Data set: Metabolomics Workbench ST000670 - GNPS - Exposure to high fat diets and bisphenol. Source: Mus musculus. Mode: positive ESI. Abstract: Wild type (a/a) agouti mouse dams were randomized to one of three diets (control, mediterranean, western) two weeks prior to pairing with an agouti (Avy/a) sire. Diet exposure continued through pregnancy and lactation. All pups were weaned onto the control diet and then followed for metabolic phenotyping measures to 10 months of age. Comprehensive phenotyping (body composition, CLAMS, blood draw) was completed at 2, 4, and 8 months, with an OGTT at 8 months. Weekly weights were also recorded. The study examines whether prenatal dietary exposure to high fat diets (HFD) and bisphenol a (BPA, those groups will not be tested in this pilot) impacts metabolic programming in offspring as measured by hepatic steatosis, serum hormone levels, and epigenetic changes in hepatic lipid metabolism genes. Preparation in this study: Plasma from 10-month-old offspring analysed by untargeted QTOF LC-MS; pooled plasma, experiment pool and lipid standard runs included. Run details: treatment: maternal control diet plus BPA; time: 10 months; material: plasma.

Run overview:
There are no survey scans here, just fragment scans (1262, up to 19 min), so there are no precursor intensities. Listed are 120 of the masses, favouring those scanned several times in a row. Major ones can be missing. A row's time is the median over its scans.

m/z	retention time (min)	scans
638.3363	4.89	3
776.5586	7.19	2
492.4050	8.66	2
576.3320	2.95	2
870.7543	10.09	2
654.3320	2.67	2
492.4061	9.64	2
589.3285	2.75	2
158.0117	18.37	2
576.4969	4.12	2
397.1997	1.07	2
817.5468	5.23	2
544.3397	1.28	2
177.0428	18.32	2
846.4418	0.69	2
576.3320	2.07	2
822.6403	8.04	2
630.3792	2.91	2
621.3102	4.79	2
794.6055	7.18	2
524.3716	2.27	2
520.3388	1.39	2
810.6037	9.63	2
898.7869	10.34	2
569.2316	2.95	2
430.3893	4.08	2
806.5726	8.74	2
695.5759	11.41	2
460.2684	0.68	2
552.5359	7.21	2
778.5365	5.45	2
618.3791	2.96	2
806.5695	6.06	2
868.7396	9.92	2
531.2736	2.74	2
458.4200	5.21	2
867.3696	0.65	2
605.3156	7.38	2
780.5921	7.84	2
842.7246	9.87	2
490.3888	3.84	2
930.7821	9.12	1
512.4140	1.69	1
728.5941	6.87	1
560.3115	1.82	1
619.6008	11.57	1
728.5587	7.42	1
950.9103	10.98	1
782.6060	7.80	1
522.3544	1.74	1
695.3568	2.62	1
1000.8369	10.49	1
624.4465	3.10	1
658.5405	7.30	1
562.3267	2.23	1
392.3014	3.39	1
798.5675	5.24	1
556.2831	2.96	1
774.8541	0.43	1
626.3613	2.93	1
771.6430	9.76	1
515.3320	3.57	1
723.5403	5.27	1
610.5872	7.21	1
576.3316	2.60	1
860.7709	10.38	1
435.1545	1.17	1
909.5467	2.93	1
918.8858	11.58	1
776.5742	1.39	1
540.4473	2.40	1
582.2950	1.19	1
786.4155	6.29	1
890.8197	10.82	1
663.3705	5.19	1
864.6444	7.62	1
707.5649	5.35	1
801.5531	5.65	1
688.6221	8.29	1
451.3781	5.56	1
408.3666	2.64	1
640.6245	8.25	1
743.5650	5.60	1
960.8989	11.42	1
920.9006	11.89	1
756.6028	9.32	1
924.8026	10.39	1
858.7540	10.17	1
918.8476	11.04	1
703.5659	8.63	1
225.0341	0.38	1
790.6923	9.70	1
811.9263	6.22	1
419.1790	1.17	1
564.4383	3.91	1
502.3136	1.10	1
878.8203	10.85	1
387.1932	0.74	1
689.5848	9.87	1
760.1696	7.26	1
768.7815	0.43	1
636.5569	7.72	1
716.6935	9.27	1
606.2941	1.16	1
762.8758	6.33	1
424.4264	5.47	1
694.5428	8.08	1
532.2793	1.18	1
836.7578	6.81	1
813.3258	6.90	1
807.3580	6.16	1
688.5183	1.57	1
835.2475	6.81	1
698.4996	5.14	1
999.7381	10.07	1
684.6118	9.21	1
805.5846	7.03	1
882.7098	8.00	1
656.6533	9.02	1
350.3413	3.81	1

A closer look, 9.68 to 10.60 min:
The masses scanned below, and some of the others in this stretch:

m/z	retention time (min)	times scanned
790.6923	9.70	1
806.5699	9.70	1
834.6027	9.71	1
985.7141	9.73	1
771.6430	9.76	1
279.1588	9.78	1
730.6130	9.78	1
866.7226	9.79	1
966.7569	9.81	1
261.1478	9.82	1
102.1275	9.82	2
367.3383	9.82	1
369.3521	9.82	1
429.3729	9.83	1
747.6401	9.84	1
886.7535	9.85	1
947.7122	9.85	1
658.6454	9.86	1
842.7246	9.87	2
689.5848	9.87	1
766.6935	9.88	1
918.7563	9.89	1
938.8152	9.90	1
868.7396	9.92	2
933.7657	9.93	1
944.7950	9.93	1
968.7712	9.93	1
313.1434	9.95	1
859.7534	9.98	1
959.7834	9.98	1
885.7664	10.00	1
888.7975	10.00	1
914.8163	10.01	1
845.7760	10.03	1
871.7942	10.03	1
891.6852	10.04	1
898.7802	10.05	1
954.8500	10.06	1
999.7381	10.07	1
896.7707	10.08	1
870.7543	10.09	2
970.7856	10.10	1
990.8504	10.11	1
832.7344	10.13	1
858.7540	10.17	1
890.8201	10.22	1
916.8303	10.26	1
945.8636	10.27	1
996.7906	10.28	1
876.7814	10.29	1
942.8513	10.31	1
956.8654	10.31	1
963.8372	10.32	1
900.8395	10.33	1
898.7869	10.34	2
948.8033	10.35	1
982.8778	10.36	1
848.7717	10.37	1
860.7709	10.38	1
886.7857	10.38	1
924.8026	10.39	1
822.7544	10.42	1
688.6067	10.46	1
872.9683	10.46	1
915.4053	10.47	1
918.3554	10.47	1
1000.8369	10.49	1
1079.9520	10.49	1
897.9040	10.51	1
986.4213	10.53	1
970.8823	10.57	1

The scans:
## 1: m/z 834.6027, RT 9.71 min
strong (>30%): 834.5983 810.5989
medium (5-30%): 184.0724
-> Ion formula C48H85NO8P+; adduct and structure open.

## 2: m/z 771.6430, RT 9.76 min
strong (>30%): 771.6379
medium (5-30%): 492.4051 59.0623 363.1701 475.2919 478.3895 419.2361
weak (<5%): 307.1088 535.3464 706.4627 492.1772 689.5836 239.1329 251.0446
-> Ion formula probably C51H83N2O3+. This ion alone may not settle the call.
Peak formulas, by exact mass: 771.6379 C51H83N2O3+ (precursor) | 689.5836 C47H77O3+ (loss of C4H6N2) | 363.1701 C22H23N2O3+ | 307.1088 C18H15N2O3+

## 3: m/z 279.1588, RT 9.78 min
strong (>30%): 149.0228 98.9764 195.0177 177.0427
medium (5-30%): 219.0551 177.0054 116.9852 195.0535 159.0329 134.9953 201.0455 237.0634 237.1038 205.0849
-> Likely formula C16H22O4 ([M+H]+, ion C16H23O4+). Much of the strong signal is not assigned to this ion.

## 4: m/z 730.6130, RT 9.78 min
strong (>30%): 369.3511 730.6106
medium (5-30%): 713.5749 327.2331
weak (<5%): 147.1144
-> Likely the lipid CE 22:6;O (C49H76O3, [M+NH4]+).
Peak formulas, by exact mass: 730.6106 C49H80NO3+ (precursor) | 369.3511 C27H45+ | 327.2331 C22H31O2+

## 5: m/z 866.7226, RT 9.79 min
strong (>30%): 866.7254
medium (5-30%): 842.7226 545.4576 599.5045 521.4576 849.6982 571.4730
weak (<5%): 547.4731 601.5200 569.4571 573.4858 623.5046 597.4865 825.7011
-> Ion formula C55H96NO6+; adduct and structure open. Likely class: Glycerolipids.
Peak formulas, by exact mass: 866.7254 C55H96NO6+ (precursor) | 849.6982 C55H93O6+ (loss of NH3) | 825.7011 C53H93O6+ (loss of C2H3N) | 623.5046 C41H67O4+ | 601.5200 C39H69O4+ | 599.5045 C39H67O4+ | 597.4865 C39H65O4+ | 573.4858 C37H65O4+ | 571.4730 C37H63O4+ | 569.4571 C37H61O4+ | 547.4731 C35H63O4+ | 545.4576 C35H61O4+ | 521.4576 C33H61O4+

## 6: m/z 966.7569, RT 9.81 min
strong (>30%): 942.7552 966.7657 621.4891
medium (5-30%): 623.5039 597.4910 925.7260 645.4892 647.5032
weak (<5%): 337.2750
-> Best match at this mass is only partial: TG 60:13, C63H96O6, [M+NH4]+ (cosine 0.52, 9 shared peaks).

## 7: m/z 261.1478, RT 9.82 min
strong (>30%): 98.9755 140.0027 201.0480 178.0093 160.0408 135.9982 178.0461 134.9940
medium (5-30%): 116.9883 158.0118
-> Ion formula probably C16H21O3+. This ion alone may not settle the call.

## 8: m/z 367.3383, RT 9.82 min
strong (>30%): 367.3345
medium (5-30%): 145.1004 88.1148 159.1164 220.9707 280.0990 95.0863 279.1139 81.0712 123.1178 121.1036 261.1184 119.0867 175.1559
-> Ion formula probably C27H43+. A better scan would help confirm this.

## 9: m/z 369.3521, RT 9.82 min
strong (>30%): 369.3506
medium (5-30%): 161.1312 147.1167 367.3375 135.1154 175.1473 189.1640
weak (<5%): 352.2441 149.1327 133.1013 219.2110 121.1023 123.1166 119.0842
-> Ion formula C27H45+; adduct and structure open. Likely class: Steroids and steroid derivatives. May be an in-source fragment.
Peak formulas, by exact mass: 369.3506 C27H45+ (precursor) | 219.2110 C16H27+ (loss of C11H18) | 189.1640 C14H21+ (loss of C13H24) | 175.1473 C13H19+ (loss of C14H26) | 149.1327 C11H17+ | 147.1167 C11H15+ | 133.1013 C10H13+ | 123.1166 C9H15+ | 121.1023 C9H13+

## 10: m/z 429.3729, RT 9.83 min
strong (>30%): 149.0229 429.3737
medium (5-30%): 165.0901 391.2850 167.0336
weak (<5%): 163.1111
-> Ion formula C29H49O2+; adduct and structure open. A better scan would help confirm this.

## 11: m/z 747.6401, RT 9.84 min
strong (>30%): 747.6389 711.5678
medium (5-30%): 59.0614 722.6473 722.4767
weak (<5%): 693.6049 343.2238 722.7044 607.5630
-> Ion formula C49H83N2O3+; adduct and structure open. This ion alone may not settle the call.

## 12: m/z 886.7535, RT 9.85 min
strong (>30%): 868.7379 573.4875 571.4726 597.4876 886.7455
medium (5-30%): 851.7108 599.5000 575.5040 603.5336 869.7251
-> Ion formula C55H100NO7+; adduct and structure open. Likely class: Glycerolipids.
Peak formulas, by exact mass: 886.7455 C55H100NO7+ (precursor) | 869.7251 C55H97O7+ (loss of NH3) | 868.7379 C55H98NO6+ (loss of H2O) | 851.7108 C55H95O6+ (loss of H2O + NH3) | 603.5336 C39H71O4+ | 599.5000 C39H67O4+ | 597.4876 C39H65O4+ | 575.5040 C37H67O4+ | 573.4875 C37H65O4+ | 571.4726 C37H63O4+

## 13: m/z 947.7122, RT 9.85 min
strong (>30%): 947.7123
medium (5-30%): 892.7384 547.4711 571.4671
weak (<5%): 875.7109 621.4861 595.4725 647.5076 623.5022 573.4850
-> Ion formula probably C61H96NaO6+.

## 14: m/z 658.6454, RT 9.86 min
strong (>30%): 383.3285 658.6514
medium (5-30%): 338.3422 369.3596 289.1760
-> Candidate ion formulas, none certain: C44H84NO2+ 0.10.

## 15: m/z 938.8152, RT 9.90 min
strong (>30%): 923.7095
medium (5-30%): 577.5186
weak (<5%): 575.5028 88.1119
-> Ion formula probably C60H108NO6+. A better scan would help confirm this. Much of the strong signal is not assigned to this ion.

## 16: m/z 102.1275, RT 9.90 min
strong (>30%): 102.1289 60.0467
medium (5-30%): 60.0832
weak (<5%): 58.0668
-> Ion formula probably C6H16N+.

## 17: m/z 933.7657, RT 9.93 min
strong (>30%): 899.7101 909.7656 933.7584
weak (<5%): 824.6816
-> Ion formula probably C59H101N2O6+. This ion alone may not settle the call.

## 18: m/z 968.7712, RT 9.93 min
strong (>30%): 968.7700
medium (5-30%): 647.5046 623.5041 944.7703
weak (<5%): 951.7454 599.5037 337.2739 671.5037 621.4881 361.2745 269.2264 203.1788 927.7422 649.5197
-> Ion formula C63H102NO6+; adduct and structure open. Likely class: Glycerolipids.
Peak formulas, by exact mass: 968.7700 C63H102NO6+ (precursor) | 951.7454 C63H99O6+ (loss of NH3) | 927.7422 C61H99O6+ (loss of C2H3N) | 671.5037 C45H67O4+ | 649.5197 C43H69O4+ | 647.5046 C43H67O4+ | 623.5041 C41H67O4+ | 621.4881 C41H65O4+ | 599.5037 C39H67O4+ | 361.2745 C23H37O3+ | 337.2739 C21H37O3+ | 269.2264 C20H29+ | 203.1788 C15H23+

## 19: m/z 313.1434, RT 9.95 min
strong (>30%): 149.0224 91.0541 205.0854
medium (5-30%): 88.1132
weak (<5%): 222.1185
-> [M+H]+ of C19H20O4; probably Benzyl butyl phthalate, CCCCOC(=O)c1ccccc1C(=O)OCc1ccccc1 or a near isomer. Likely class: Benzene and substituted derivatives.
Peak formulas, by exact mass: 205.0854 C12H13O3+ (loss of C7H8O) | 149.0224 C8H5O3+ (loss of C11H16O) | 91.0541 C7H7+
Structure candidates for C19H20O4 [M+H]+, most likely first: Benzyl butyl phthalate, CCCCOC(=O)c1ccccc1C(=O)OCc1ccccc1 0.45 | other 0.55

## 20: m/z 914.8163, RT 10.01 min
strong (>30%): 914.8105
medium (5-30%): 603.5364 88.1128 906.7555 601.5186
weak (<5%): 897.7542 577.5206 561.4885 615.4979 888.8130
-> Ion formula C58H108NO6+; adduct and structure open. Likely class: Glycerolipids.
Peak formulas, by exact mass: 914.8105 C58H108NO6+ (precursor) | 615.4979 C39H67O5+ | 603.5364 C39H71O4+ | 601.5186 C39H69O4+ | 577.5206 C37H69O4+ | 561.4885 C36H65O4+

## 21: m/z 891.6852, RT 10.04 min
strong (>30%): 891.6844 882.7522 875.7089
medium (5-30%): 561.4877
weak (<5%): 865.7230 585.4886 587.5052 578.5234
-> Ion formula C55H96KO6+; adduct and structure open. This ion alone may not settle the call.

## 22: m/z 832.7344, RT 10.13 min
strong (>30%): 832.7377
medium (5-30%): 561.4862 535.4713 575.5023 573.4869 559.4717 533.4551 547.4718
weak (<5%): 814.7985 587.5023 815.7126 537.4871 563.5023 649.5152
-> Ion formula probably C52H98NO6+.
Peak formulas, by exact mass: 832.7377 C52H98NO6+ (precursor) | 815.7126 C52H95O6+ (loss of NH3) | 587.5023 C38H67O4+ | 575.5023 C37H67O4+ | 573.4869 C37H65O4+ | 563.5023 C36H67O4+ | 561.4862 C36H65O4+ | 559.4717 C36H63O4+ | 547.4718 C35H63O4+ | 537.4871 C34H65O4+ | 535.4713 C34H63O4+ | 533.4551 C34H61O4+

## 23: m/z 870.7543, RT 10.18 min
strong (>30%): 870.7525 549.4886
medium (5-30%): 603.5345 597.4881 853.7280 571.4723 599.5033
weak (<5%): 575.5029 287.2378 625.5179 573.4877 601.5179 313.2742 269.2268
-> triacylglycerol; TG 52:5; C55H96O6; [M+NH4]+.
Peak formulas, by exact mass: 870.7525 C55H100NO6+ (precursor) | 853.7280 C55H97O6+ (loss of NH3) | 625.5179 C41H69O4+ | 603.5345 C39H71O4+ | 601.5179 C39H69O4+ | 599.5033 C39H67O4+ | 597.4881 C39H65O4+ | 575.5029 C37H67O4+ | 573.4877 C37H65O4+ | 571.4723 C37H63O4+ | 549.4886 C35H65O4+ | 313.2742 C19H37O3+ | 287.2378 C20H31O+ | 269.2268 C20H29+

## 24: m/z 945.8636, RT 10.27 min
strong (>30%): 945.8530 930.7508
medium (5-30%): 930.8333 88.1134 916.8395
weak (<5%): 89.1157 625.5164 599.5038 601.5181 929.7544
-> Ion formula probably C59H113N2O6+. This ion alone may not settle the call.

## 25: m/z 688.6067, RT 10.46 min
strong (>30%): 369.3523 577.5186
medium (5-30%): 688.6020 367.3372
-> Ion formula C47H78NO2+; adduct and structure open. Likely class: Steroids and steroid derivatives.
Peak formulas, by exact mass: 688.6020 C47H78NO2+ (precursor) | 369.3523 C27H45+ | 367.3372 C27H43+

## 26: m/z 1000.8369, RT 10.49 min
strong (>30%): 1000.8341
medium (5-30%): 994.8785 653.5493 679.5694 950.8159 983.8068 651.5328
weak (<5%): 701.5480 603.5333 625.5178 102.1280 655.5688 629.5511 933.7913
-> Ion formula C65H110NO6+; adduct and structure open. Likely class: Glycerolipids.
Peak formulas, by exact mass: 1000.8341 C65H110NO6+ (precursor) | 983.8068 C65H107O6+ (loss of NH3) | 950.8159 C61H108NO6+ (loss of C4H2) | 933.7913 C61H105O6+ (loss of C4H5N) | 701.5480 C47H73O4+ | 679.5694 C45H75O4+ | 655.5688 C43H75O4+ | 653.5493 C43H73O4+ | 651.5328 C43H71O4+ | 629.5511 C41H73O4+ | 625.5178 C41H69O4+ | 603.5333 C39H71O4+

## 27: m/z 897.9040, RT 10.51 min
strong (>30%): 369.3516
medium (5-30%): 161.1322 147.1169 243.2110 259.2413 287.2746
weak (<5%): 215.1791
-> By mass alone: 161.1322 C12H17+, 147.1169 C11H15+.

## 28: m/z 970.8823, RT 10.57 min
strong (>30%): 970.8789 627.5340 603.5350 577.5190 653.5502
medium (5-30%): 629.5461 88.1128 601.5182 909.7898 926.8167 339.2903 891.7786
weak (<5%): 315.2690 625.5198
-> Ion formula C62H116NO6+; adduct and structure open. Likely class: Glycerolipids.
Peak formulas, by exact mass: 970.8789 C62H116NO6+ (precursor) | 926.8167 C59H108NO6+ (loss of C3H8) | 629.5461 C41H73O4+ | 627.5340 C41H71O4+ | 603.5350 C39H71O4+ | 601.5182 C39H69O4+ | 577.5190 C37H69O4+ | 339.2903 C21H39O3+ | 315.2690 C22H35O+

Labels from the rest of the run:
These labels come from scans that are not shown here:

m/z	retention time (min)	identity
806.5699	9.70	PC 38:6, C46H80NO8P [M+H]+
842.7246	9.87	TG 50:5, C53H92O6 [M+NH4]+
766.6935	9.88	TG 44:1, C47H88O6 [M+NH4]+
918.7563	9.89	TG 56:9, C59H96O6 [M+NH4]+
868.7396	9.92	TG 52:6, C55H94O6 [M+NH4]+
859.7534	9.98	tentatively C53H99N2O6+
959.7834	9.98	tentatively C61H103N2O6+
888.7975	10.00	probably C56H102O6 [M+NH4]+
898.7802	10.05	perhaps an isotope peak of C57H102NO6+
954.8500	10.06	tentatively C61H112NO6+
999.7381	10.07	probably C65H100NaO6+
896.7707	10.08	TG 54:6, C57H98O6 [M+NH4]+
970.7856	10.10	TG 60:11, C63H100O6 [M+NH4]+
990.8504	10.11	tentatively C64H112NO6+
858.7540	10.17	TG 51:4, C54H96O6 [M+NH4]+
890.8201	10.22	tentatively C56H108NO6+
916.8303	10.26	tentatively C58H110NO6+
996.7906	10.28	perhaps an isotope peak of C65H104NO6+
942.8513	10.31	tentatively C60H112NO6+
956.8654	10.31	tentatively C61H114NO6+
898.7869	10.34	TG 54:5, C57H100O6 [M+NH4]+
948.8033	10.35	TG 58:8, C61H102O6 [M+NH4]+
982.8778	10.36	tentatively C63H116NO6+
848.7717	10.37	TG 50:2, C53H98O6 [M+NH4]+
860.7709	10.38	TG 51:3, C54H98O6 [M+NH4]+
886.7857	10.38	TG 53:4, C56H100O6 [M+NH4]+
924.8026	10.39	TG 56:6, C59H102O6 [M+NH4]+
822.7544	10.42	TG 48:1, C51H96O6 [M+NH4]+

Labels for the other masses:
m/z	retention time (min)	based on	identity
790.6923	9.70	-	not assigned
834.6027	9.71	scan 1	probably C48H85NO8P+
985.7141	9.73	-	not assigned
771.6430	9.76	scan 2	tentatively C51H83N2O3+
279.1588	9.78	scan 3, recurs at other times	probably C16H22O4 [M+H]+ (the spectrum may be mixed) (perhaps background, or a peak's tail)
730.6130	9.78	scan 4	likely CE 22:6;O, C49H76O3 [M+NH4]+
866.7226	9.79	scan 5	C55H96NO6+
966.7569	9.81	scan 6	not assigned
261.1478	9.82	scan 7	tentatively C16H21O3+
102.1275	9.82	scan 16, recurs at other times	tentatively C6H16N+ (perhaps background, or a peak's tail)
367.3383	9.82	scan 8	tentatively C27H43+
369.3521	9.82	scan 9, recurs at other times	C27H45+ (perhaps background, or a peak's tail)
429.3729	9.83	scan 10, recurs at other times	probably C29H49O2+ (perhaps background, or a peak's tail)
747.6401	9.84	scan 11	probably C49H83N2O3+
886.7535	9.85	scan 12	C55H100NO7+
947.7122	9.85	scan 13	tentatively C61H96NaO6+
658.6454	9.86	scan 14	not assigned
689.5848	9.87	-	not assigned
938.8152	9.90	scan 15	tentatively C60H108NO6+ (the spectrum may be mixed)
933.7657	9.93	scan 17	tentatively C59H101N2O6+
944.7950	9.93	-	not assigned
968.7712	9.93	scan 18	C63H102NO6+
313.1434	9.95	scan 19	likely Benzyl butyl phthalate or an isomer, C19H20O4 [M+H]+, usually a lab contaminant
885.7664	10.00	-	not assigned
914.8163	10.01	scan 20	C58H108NO6+
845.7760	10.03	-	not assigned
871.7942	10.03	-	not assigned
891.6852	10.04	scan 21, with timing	probably [M+K]+ of the molecule that gives 870.7543 (TG 52:5)
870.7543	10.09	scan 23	TG 52:5, C55H96O6 [M+NH4]+
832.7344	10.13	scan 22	tentatively C52H98NO6+
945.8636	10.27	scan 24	tentatively C59H113N2O6+
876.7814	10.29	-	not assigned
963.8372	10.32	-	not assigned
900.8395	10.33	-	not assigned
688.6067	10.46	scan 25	C47H78NO2+
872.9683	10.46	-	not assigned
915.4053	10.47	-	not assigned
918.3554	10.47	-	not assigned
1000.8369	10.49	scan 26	C65H110NO6+
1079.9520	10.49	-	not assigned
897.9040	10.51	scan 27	not assigned
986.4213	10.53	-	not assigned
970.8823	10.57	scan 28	C62H116NO6+

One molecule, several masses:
- At 10.09 min, 2 masses probably come from one molecule, TG 52:5 (C55H96O6): 870.7543 [M+NH4]+ and 891.6852 [M+K]+.